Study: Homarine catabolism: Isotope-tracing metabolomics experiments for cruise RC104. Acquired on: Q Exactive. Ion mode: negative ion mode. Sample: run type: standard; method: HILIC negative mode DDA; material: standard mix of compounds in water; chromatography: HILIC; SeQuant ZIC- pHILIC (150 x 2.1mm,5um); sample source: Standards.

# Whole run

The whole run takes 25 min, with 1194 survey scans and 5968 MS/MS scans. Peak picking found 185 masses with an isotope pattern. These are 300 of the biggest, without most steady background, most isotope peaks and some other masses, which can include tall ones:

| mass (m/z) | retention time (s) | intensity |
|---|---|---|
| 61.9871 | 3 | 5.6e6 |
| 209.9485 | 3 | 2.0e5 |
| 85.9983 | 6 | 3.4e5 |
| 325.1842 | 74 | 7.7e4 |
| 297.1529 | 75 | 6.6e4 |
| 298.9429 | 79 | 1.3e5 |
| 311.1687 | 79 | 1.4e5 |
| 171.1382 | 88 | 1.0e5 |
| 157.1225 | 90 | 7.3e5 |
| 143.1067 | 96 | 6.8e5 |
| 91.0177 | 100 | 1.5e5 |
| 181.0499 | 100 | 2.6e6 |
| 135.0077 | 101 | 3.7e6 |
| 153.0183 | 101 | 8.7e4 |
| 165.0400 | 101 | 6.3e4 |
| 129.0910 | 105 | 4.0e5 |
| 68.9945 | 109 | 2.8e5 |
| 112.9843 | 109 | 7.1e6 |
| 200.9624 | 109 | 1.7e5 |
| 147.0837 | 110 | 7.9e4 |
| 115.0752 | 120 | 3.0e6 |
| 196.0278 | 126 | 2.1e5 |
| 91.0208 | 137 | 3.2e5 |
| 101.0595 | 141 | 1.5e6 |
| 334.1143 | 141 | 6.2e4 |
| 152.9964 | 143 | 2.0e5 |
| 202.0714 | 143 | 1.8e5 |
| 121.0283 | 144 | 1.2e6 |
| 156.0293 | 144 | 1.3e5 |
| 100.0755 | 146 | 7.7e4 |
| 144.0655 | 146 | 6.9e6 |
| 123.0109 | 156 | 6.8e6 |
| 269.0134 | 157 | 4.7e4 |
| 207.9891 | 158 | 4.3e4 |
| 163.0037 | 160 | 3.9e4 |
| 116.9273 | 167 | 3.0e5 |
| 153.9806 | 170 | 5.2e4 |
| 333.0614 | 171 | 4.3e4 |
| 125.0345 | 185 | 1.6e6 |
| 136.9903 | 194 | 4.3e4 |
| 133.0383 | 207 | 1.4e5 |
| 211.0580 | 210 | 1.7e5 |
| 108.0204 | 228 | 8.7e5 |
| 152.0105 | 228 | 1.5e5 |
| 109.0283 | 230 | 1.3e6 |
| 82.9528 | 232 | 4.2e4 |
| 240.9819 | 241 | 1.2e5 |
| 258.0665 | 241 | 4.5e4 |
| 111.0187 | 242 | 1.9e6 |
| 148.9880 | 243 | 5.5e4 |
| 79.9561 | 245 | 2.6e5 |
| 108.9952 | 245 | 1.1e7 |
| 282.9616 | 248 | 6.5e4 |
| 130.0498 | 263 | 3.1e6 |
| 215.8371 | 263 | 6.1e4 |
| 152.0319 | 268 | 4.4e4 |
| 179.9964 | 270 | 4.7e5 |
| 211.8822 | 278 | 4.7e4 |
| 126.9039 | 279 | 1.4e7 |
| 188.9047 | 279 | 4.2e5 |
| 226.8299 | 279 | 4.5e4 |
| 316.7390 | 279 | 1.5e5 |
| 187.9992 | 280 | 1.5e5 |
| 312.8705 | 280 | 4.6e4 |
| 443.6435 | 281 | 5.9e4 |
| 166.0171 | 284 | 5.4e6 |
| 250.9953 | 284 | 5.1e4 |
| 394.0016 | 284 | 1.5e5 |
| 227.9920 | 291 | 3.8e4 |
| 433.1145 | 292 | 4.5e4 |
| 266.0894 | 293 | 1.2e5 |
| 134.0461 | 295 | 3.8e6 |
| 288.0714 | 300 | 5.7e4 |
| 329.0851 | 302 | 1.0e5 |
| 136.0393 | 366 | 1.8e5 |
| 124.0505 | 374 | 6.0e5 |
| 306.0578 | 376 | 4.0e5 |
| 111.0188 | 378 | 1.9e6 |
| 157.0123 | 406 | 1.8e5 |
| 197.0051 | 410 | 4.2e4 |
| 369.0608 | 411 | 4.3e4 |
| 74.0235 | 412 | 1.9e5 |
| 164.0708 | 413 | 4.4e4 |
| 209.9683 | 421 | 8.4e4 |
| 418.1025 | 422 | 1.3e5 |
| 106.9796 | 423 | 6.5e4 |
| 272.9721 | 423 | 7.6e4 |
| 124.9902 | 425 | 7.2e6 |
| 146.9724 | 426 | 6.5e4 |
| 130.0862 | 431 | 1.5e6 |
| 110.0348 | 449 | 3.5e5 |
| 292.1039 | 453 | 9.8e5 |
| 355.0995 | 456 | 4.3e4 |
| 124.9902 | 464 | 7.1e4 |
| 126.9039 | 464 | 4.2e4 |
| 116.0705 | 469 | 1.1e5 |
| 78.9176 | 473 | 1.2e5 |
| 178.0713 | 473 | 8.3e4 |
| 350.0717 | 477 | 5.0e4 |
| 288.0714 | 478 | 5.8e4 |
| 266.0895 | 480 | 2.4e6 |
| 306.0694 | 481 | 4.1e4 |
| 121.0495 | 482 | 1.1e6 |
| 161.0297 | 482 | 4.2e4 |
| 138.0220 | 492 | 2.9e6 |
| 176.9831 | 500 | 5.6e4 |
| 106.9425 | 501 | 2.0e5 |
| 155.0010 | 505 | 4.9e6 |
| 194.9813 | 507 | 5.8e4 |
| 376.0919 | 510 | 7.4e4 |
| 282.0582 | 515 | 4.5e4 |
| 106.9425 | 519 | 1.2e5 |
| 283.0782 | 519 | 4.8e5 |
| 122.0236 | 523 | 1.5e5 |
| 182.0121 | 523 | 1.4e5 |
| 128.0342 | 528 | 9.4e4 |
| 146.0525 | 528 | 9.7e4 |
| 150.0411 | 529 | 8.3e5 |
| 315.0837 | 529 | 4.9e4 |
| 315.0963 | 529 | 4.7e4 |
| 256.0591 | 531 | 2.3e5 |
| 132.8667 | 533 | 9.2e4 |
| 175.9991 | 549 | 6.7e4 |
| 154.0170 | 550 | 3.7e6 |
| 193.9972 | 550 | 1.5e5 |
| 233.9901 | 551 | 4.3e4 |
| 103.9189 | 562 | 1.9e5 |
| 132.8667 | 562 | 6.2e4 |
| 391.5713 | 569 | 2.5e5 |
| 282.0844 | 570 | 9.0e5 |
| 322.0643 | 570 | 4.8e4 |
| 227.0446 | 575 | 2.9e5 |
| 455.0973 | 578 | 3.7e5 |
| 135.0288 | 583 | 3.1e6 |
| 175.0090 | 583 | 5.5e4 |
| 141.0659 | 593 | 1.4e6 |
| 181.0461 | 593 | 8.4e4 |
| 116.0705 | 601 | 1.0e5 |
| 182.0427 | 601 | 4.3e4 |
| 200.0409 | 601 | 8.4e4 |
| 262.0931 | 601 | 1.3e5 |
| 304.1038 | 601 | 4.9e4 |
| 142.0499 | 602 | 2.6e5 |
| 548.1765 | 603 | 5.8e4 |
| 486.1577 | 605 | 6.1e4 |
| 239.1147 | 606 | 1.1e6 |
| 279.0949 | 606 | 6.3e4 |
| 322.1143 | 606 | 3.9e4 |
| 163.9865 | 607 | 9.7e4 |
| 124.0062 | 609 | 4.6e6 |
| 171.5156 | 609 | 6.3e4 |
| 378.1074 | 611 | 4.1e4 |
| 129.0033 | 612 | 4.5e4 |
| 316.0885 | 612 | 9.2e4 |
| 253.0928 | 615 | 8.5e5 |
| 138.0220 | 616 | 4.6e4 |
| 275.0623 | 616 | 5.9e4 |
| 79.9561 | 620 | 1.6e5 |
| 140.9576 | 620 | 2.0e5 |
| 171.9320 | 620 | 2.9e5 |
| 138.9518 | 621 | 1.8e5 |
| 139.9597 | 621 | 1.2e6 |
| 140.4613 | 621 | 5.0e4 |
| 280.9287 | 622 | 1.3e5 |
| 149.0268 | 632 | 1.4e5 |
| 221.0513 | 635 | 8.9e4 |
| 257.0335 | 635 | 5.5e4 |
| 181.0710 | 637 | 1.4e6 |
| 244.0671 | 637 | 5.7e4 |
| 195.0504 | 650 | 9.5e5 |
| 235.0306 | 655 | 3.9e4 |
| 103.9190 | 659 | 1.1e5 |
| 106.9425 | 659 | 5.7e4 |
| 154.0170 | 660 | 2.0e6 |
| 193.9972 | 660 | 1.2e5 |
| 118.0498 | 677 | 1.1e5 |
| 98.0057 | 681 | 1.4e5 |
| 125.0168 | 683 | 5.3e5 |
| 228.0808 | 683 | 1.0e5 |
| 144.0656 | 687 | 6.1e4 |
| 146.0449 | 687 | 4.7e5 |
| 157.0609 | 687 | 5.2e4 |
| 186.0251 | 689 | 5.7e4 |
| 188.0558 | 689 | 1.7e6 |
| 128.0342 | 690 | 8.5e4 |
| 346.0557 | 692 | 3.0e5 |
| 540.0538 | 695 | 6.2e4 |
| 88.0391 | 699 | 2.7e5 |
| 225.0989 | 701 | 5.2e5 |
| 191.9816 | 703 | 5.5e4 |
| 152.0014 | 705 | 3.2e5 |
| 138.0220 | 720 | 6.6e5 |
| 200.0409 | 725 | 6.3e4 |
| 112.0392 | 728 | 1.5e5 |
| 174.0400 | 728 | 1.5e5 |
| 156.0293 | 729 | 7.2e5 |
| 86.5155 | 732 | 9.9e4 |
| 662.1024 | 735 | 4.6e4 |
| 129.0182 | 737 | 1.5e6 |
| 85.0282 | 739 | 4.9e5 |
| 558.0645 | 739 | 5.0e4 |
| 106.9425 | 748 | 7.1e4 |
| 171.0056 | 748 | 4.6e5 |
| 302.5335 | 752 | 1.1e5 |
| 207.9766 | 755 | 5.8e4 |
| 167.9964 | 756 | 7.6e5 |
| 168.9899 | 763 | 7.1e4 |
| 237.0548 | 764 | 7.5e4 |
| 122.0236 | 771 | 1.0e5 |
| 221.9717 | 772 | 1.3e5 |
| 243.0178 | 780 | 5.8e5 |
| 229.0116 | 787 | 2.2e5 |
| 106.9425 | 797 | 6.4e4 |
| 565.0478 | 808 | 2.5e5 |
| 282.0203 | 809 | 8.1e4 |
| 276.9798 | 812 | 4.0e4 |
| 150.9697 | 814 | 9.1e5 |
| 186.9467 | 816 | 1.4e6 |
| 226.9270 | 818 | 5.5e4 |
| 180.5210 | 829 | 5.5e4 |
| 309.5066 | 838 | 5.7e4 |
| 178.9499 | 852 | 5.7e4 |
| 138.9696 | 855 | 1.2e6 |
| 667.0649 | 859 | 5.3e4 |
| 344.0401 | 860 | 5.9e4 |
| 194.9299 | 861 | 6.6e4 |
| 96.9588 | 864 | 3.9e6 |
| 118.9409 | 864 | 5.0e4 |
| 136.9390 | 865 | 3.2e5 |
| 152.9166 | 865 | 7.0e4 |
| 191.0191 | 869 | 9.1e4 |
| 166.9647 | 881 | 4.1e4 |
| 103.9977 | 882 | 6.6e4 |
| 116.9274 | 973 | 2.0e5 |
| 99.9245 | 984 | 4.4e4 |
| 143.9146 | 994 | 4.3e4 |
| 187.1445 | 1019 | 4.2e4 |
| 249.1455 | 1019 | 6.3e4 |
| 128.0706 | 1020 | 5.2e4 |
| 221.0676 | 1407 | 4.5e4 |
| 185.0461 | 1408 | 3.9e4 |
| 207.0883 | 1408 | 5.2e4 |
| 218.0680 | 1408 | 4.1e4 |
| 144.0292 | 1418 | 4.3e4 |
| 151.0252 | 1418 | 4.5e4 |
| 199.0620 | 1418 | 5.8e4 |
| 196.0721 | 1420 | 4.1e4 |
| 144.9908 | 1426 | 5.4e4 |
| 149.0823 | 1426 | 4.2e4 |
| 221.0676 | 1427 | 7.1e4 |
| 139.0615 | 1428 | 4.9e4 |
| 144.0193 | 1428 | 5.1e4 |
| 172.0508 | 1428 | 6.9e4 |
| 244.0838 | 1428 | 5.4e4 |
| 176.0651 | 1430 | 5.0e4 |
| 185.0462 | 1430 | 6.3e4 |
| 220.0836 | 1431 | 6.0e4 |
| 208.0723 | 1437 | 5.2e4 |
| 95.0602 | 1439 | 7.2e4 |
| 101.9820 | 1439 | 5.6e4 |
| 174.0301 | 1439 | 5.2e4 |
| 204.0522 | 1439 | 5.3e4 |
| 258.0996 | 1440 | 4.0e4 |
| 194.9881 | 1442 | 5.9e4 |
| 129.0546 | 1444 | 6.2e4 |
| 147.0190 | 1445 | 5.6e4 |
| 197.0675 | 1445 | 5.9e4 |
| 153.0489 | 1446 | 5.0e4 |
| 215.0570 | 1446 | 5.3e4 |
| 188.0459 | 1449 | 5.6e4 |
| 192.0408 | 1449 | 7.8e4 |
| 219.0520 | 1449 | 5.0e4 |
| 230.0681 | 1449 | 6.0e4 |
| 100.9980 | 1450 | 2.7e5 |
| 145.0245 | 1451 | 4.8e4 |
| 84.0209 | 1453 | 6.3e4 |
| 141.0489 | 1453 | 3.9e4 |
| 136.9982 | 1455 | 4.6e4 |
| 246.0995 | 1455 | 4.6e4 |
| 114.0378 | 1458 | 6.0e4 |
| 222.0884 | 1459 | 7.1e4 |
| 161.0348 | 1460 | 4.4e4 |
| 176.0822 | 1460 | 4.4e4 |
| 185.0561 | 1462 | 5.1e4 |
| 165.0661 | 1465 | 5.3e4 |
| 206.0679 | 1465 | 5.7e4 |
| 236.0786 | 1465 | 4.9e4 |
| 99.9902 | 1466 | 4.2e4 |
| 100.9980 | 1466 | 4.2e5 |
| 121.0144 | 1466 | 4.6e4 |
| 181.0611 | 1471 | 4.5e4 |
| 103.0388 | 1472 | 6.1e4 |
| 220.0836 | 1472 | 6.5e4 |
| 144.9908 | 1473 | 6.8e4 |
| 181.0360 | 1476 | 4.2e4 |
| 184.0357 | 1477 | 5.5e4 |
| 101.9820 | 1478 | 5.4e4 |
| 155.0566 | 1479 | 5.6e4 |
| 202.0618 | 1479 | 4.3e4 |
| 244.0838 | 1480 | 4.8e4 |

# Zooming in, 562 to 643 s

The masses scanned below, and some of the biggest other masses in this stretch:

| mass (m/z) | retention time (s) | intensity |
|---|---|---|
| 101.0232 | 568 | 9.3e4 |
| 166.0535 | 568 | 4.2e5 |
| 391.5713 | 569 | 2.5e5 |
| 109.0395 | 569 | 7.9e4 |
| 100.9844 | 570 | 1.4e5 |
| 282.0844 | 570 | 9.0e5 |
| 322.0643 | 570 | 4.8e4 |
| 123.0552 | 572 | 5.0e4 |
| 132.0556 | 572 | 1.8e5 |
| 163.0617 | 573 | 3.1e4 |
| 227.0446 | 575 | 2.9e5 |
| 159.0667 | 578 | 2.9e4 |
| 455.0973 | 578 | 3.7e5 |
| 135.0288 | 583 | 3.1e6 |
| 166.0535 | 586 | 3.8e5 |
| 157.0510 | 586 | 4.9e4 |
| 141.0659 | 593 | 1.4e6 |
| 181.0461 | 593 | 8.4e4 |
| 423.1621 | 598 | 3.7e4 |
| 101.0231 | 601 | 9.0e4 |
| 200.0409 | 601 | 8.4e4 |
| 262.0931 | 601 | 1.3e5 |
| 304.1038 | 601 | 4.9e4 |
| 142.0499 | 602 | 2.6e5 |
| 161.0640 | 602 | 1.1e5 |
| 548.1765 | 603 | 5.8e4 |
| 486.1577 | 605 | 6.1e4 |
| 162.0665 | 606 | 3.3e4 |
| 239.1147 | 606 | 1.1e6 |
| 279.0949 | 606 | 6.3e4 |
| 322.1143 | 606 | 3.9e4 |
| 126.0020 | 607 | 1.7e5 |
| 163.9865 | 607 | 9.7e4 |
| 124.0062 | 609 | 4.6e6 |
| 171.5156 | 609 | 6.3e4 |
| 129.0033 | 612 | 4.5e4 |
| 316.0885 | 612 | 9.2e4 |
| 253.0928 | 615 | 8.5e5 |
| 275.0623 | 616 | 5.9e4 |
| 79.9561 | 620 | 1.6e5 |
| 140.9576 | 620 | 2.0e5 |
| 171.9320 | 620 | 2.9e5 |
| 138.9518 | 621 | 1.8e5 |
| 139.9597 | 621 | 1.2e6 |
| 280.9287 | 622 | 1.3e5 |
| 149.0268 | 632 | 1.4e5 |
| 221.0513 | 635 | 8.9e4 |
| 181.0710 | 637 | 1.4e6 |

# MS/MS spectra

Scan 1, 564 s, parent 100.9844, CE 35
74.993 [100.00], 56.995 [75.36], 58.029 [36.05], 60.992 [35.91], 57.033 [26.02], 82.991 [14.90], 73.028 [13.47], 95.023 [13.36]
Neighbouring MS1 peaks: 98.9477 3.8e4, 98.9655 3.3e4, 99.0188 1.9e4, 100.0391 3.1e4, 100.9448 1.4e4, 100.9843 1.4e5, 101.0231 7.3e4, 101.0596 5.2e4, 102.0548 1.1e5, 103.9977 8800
Precursor loses CO2 to 56.995. No confident formula. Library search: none. The spectrum may be mixed.

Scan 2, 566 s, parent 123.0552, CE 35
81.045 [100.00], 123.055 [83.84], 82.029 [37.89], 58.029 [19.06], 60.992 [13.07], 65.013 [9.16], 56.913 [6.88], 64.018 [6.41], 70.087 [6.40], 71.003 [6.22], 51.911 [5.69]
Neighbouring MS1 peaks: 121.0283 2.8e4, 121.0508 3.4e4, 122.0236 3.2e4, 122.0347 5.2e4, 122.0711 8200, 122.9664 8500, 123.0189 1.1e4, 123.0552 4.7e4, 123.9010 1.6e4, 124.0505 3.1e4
Precursor loses C2H2O to 81.045. By mass alone: 82.029 C4H4NO-, 81.045 C4H5N2-, 64.018 C4H2N-. No confident formula. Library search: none.

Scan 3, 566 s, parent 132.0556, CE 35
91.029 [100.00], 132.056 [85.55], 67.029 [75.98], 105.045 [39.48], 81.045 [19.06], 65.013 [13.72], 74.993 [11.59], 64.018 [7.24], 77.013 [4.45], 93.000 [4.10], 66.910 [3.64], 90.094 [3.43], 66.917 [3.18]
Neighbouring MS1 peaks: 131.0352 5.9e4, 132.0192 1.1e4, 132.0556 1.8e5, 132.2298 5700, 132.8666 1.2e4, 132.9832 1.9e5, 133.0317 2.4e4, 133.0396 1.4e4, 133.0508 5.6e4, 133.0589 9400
Precursor loses HCN to 105.045. By mass alone: 105.045 C6H5N2-, 91.029 C5H3N2-, 64.018 C4H2N-. No confident formula. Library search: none.

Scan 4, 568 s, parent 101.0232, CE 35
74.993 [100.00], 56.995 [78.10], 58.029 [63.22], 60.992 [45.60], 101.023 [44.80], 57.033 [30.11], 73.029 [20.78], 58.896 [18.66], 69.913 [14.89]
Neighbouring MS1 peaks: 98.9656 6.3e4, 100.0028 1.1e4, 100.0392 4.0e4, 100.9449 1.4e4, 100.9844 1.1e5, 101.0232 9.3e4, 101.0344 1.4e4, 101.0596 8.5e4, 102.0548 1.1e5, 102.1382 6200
Best ion formula, uncertain: C4H5O3-. The spectrum may be mixed.

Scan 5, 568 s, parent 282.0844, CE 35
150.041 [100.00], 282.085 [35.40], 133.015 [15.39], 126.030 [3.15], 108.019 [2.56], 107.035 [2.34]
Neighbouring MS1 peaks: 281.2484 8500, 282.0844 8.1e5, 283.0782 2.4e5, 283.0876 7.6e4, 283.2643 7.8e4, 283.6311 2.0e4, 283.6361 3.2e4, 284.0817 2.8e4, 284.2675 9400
Guanosine, C10H13N5O5, [M-H]-, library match (level 2). SMILES Nc1nc(=O)c2ncn(C3OC(CO)C(O)C3O)c2[nH]1. Belongs to Nucleosides, nucleotides, and analogues > Purine nucleosides.
Peak assignments:
  282.085 C10H12N5O5- (precursor)
  150.041 C5H4N5O- (C5H8O4 lost)
  126.030 C4H4N3O2- (C6H8N2O3 lost)
  108.019 C4H2N3O- (C6H10N2O4 lost)
  107.035 C4H3N4- (C6H9NO5 lost)

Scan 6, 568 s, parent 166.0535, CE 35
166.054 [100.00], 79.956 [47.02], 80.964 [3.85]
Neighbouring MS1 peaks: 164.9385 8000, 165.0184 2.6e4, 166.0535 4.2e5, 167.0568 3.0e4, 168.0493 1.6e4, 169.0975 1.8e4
Likely inorganic or metal-containing ion. This scan alone may not settle the call. (p = 0.78)

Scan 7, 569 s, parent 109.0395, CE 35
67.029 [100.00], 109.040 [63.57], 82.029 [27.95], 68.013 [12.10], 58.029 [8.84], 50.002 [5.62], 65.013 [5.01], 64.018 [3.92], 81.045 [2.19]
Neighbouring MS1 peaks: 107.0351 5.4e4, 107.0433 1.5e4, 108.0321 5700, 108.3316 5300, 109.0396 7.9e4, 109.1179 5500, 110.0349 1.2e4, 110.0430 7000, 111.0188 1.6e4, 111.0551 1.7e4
Precursor loses HCN to 82.029, C2H2O to 67.029. By mass alone: 82.029 C4H4NO-, 68.013 C3H2NO-, 67.029 C3H3N2-. No confident formula. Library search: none.

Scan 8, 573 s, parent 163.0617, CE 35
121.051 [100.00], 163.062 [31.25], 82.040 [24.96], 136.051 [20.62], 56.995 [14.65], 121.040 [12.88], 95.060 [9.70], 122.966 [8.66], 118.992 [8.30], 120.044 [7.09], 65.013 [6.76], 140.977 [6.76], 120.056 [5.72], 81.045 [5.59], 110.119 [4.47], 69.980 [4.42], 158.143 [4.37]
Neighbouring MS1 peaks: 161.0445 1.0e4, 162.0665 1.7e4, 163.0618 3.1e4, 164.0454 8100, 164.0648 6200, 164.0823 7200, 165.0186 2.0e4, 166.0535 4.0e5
Best ion formula, uncertain: C7H7N4O-. Another ion of the same compound would help confirm this. (p = 0.67).
Peak assignments:
  163.062 C7H7N4O- (precursor)
  136.051 C6H6N3O- (HCN lost)
  121.051 C5H5N4- (C2H2O lost)
  121.040 C6H5N2O- (CH2N2 lost)
  120.056 C6H6N3- (HNCO lost)
  95.060 C5H7N2- (C2N2O lost)
  82.040 C3H4N3- (C4H3NO lost)
  81.045 C4H5N2- (C3H2N2O lost)
  65.013 C3HN2- (C4H6N2O lost)

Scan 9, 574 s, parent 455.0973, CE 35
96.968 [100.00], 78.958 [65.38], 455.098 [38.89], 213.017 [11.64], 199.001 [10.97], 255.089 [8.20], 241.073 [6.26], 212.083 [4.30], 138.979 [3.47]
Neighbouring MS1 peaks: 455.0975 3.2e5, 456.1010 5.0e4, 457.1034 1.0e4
Neutral formula C17H21N4O9P ([M-H]-); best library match flavin mononucleotide, SMILES Cc1cc2nc3c(=O)[nH]c(=O)nc-3n(CC(O)C(O)C(O)COP(=O)(O)O)c2cc1C. Class: Flavin nucleotides.
Peak assignments:
  455.098 C17H20N4O9P- (precursor)
  241.073 C10H14N2O3P-
  96.968 H2O4P- dihydrogen phosphate
  78.958 O3P- metaphosphate

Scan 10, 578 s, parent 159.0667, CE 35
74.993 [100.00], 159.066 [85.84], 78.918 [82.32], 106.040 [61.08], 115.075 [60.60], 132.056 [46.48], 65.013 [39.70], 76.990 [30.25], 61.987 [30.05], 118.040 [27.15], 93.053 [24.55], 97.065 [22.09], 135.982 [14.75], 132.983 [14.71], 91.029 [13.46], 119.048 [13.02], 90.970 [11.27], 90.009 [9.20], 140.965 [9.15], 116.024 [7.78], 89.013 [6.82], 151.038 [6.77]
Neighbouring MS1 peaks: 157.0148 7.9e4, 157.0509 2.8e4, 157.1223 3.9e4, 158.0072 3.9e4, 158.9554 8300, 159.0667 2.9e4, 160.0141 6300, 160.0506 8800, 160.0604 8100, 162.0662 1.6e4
Precursor loses HCN to 132.056, CO2 to 115.075. By mass alone: 132.056 C7H6N3-, 118.040 C6H4N3-, 115.075 C6H11O2-, 106.040 C5H4N3-, 97.065 C6H9O-, 91.029 C5H3N2-. No confident formula. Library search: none.

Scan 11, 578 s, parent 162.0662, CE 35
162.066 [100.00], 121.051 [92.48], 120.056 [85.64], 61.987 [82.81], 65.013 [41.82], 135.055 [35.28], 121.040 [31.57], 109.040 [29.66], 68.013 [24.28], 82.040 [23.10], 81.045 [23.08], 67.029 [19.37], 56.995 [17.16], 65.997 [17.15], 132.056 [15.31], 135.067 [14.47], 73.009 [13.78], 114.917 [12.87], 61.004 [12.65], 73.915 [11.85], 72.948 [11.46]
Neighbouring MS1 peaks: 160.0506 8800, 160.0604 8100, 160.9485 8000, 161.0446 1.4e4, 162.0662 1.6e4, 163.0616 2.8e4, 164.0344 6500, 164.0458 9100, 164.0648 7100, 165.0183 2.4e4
Precursor loses C2H2O to 120.056. By mass alone: 121.051 C5H5N4-, 120.056 C6H6N3-, 109.040 C5H5N2O-, 82.040 C3H4N3-, 81.045 C4H5N2-, 68.013 C3H2NO-, 67.029 C3H3N2-. No confident formula. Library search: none.

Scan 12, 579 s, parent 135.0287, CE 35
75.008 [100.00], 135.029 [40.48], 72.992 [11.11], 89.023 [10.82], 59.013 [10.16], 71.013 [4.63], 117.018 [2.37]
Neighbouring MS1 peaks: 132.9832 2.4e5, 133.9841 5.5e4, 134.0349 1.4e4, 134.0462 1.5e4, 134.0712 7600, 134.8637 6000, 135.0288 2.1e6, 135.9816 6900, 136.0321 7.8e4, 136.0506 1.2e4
Precursor loses CH2O2 to 89.023, C2H4O2 to 75.008. By mass alone: 89.023 C3H5O3-, 75.008 C2H3O3-, 72.992 C2HO3-, 59.013 C2H3O2-. No confident formula. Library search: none.

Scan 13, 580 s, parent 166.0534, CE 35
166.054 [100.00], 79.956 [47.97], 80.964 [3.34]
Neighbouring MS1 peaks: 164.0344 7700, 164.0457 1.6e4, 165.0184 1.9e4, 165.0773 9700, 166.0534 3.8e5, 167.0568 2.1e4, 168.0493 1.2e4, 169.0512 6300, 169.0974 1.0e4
Likely inorganic or metal-containing ion. This scan alone may not settle the call. (p = 0.78)

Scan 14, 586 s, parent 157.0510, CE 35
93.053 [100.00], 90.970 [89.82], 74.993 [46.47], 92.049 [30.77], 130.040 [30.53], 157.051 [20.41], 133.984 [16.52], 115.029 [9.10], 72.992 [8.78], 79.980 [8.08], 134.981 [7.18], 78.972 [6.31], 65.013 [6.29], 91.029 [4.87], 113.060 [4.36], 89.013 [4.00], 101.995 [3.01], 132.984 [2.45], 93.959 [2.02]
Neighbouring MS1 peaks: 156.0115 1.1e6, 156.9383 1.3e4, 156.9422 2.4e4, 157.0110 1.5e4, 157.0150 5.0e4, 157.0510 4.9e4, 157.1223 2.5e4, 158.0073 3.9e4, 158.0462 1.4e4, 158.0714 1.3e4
By mass alone: 130.040 C7H4N3-, 92.049 C6H6N-, 72.992 C2HO3-. No confident formula. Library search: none. The spectrum may be mixed.

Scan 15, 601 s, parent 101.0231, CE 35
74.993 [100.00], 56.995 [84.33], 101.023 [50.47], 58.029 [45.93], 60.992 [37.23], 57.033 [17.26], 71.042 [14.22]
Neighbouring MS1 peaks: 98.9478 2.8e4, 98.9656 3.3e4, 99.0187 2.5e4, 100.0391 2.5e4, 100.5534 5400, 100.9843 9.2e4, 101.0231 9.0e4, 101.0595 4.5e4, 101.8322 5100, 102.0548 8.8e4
Best ion formula, uncertain: C4H5O3-. The spectrum may be mixed.

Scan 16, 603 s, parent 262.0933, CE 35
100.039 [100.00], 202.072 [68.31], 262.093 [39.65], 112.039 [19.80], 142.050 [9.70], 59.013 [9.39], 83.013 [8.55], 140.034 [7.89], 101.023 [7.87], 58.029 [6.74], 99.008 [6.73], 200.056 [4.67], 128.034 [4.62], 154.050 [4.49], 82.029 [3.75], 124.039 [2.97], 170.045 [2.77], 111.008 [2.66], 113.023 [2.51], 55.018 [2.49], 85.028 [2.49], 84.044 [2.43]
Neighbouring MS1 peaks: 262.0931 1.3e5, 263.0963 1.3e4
Best ion formula, uncertain: C10H16NO7-. (p = 0.71).
Peak assignments:
  262.093 C10H16NO7- (precursor)
  154.050 C7H8NO3- (C3H8O4 lost)
  142.050 C6H8NO3- (C4H8O4 lost)
  140.034 C6H6NO3- (C4H10O4 lost)
  128.034 C5H6NO3- (C5H10O4 lost)
  112.039 C5H6NO2- (C5H10O5 lost)
  101.023 C4H5O3- (C6H11NO4 lost)
  100.039 C4H6NO2- (C6H10O5 lost)
  99.008 C4H3O3- (C6H13NO4 lost)
  83.013 C4H3O2- (C6H13NO5 lost)
  59.013 C2H3O2-
  58.029 C2H4NO-

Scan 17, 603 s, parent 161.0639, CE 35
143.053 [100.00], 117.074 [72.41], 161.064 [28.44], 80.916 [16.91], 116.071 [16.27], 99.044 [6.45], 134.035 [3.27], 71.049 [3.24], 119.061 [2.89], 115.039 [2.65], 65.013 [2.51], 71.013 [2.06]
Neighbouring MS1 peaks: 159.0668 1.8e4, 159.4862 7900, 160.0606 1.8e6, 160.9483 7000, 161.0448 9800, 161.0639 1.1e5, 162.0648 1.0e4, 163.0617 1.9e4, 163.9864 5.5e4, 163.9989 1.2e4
Precursor loses CO2 to 117.074. By mass alone: 99.044 C5H7O2-. No confident formula. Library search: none.

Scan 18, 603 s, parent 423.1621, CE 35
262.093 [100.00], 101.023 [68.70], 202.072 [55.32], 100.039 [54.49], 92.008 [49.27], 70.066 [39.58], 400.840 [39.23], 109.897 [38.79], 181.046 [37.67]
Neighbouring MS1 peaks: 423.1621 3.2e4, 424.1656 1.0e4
Best ion formula, uncertain: C16H27N2O11-. (p = 0.66).
Peak assignments:
  262.093 C13H14N2O4-•
  202.072 C11H10N2O2-•
  101.023 C4H5O3-
  100.039 C4H6NO2-
  70.066 C4H8N-
Chance of each structure for C16H28N2O11 [M-H]-:
  NAGOS-2, CC(=O)NC1C(O)OC(CO)C(OC2OC(CO)C(O)C(O)C2NC(C)=O)C1O (40%)
  CC(=O)NC1C(O)OC(COC2OC(CO)C(O)C(O)C2NC(C)=O)C(O)C1O (5%)
  GlcpNAc-(1->3)-GalpNAc, CC(=O)NC1C(OC2C(O)C(CO)OC(O)C2NC(C)=O)OC(CO)C(O)C1O (4%)
  other (51%)

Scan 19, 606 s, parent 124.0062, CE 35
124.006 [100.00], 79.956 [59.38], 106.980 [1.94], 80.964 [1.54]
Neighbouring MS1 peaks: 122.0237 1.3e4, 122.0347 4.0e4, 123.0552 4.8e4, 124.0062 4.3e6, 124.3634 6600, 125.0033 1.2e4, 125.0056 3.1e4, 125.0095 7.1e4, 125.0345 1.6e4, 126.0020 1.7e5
Likely inorganic or metal-containing ion. (p = 0.80)

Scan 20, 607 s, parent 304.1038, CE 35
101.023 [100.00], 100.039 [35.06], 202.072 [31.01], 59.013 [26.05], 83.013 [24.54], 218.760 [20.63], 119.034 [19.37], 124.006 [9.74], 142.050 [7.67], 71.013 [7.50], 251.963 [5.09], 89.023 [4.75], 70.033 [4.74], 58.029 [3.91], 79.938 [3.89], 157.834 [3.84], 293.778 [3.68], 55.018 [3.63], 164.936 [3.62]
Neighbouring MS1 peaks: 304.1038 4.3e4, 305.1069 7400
Composition C12H18NO8-; not identified further. (p = 0.94).
Peak assignments:
  142.050 C6H8NO3- (C6H10O5 lost)
  119.034 C4H7O4- (C8H11NO4 lost)
  101.023 C4H5O3-
  100.039 C4H6NO2-
  89.023 C3H5O3-
  83.013 C4H3O2-
  71.013 C3H3O2-
  59.013 C2H3O2-

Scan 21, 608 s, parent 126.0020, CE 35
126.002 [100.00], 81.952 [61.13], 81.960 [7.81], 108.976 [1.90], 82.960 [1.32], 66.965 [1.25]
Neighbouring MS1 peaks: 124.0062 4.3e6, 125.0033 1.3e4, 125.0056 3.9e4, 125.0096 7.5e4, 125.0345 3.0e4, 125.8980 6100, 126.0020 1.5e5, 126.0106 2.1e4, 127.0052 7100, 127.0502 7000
Likely inorganic or metal-containing ion. (p = 0.80)

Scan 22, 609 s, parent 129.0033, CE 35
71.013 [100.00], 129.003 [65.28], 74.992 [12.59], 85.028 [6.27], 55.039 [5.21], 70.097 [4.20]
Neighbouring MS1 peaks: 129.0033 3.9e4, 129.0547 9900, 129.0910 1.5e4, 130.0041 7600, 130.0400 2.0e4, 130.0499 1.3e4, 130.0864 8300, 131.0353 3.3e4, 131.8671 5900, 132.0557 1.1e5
No confident formula. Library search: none.

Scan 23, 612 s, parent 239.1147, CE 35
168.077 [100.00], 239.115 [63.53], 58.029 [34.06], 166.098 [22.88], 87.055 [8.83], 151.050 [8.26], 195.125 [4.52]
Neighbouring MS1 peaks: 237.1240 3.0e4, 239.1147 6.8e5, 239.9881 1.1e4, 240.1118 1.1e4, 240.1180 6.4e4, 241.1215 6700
[M-H]- of Anserine (C10H16N4O3); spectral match. Cn1cncc1CC(NC(=O)CCN)C(=O)O. Compound class: Organic acids and derivatives > Peptidomimetics.
Peak assignments:
  239.115 C10H15N4O3- (precursor)
  151.050 C7H7N2O2- (C3H8N2O lost)
  87.055 C3H7N2O- (C7H8N2O2 lost)
  58.029 C2H4NO- (C8H11N3O2 lost)

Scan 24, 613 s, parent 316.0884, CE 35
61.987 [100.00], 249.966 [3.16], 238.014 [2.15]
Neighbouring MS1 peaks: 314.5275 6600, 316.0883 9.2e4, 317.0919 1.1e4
Candidate ion formulas, none certain: C9H18NO11- 0.65. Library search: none.

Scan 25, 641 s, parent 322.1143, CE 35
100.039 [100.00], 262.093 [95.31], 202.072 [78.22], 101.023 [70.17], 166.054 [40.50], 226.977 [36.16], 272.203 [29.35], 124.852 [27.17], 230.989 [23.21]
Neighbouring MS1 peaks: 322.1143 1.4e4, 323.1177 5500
By mass alone: 101.023 C4H5O3-, 100.039 C4H6NO2-. No confident formula. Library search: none.

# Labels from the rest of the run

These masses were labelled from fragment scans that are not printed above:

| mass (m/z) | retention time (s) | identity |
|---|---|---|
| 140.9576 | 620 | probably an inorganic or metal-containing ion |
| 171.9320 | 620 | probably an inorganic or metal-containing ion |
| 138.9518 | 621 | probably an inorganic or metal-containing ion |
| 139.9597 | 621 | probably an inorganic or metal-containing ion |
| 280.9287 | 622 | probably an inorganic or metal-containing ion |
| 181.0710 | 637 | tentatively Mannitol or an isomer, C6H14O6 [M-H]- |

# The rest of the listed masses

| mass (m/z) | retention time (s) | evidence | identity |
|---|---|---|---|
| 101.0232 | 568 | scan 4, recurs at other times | tentatively C4H5O3- (the spectrum may be mixed) (perhaps background, or a peak's tail) |
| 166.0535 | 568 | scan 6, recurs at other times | probably an inorganic or metal-containing ion (perhaps background, or a peak's tail) |
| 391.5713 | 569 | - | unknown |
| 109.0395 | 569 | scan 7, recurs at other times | unknown (perhaps background, or a peak's tail) |
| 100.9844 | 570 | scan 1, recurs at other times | unknown (perhaps background, or a peak's tail) |
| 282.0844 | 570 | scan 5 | putatively Guanosine, C10H13N5O5 [M-H]- |
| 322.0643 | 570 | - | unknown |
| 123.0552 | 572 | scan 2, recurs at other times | unknown (perhaps background, or a peak's tail) |
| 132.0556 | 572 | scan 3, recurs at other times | unknown (perhaps background, or a peak's tail) |
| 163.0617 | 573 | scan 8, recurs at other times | tentatively C7H7N4O- (perhaps background, or a peak's tail) |
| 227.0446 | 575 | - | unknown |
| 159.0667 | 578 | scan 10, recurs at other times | unknown (perhaps background, or a peak's tail) |
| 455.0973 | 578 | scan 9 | putatively flavin mononucleotide, C17H21N4O9P [M-H]- |
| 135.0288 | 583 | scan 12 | unknown |
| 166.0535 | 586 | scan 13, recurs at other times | probably an inorganic or metal-containing ion (perhaps background, or a peak's tail) |
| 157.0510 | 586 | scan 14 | unknown |
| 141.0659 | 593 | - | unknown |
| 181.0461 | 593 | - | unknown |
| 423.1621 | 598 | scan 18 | tentatively C16H27N2O11- |
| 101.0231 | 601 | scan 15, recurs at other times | tentatively C4H5O3- (the spectrum may be mixed) (perhaps background, or a peak's tail) |
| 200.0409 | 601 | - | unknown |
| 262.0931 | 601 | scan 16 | tentatively C10H16NO7- |
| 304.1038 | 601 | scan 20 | C12H18NO8- |
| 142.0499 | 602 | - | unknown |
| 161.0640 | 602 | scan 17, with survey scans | probably an isotope peak of 160.0606 |
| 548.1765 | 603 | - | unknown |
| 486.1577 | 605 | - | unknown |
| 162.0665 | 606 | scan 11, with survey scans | probably an isotope peak of 160.0606 |
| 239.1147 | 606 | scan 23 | putatively Anserine, C10H16N4O3 [M-H]- |
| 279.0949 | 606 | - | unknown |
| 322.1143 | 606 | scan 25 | unknown |
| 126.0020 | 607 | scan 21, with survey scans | probably an isotope peak of 124.0062 |
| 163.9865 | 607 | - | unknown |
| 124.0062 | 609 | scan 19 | probably an inorganic or metal-containing ion |
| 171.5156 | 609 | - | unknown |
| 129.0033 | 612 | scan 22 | unknown |
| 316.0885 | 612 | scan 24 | unknown |
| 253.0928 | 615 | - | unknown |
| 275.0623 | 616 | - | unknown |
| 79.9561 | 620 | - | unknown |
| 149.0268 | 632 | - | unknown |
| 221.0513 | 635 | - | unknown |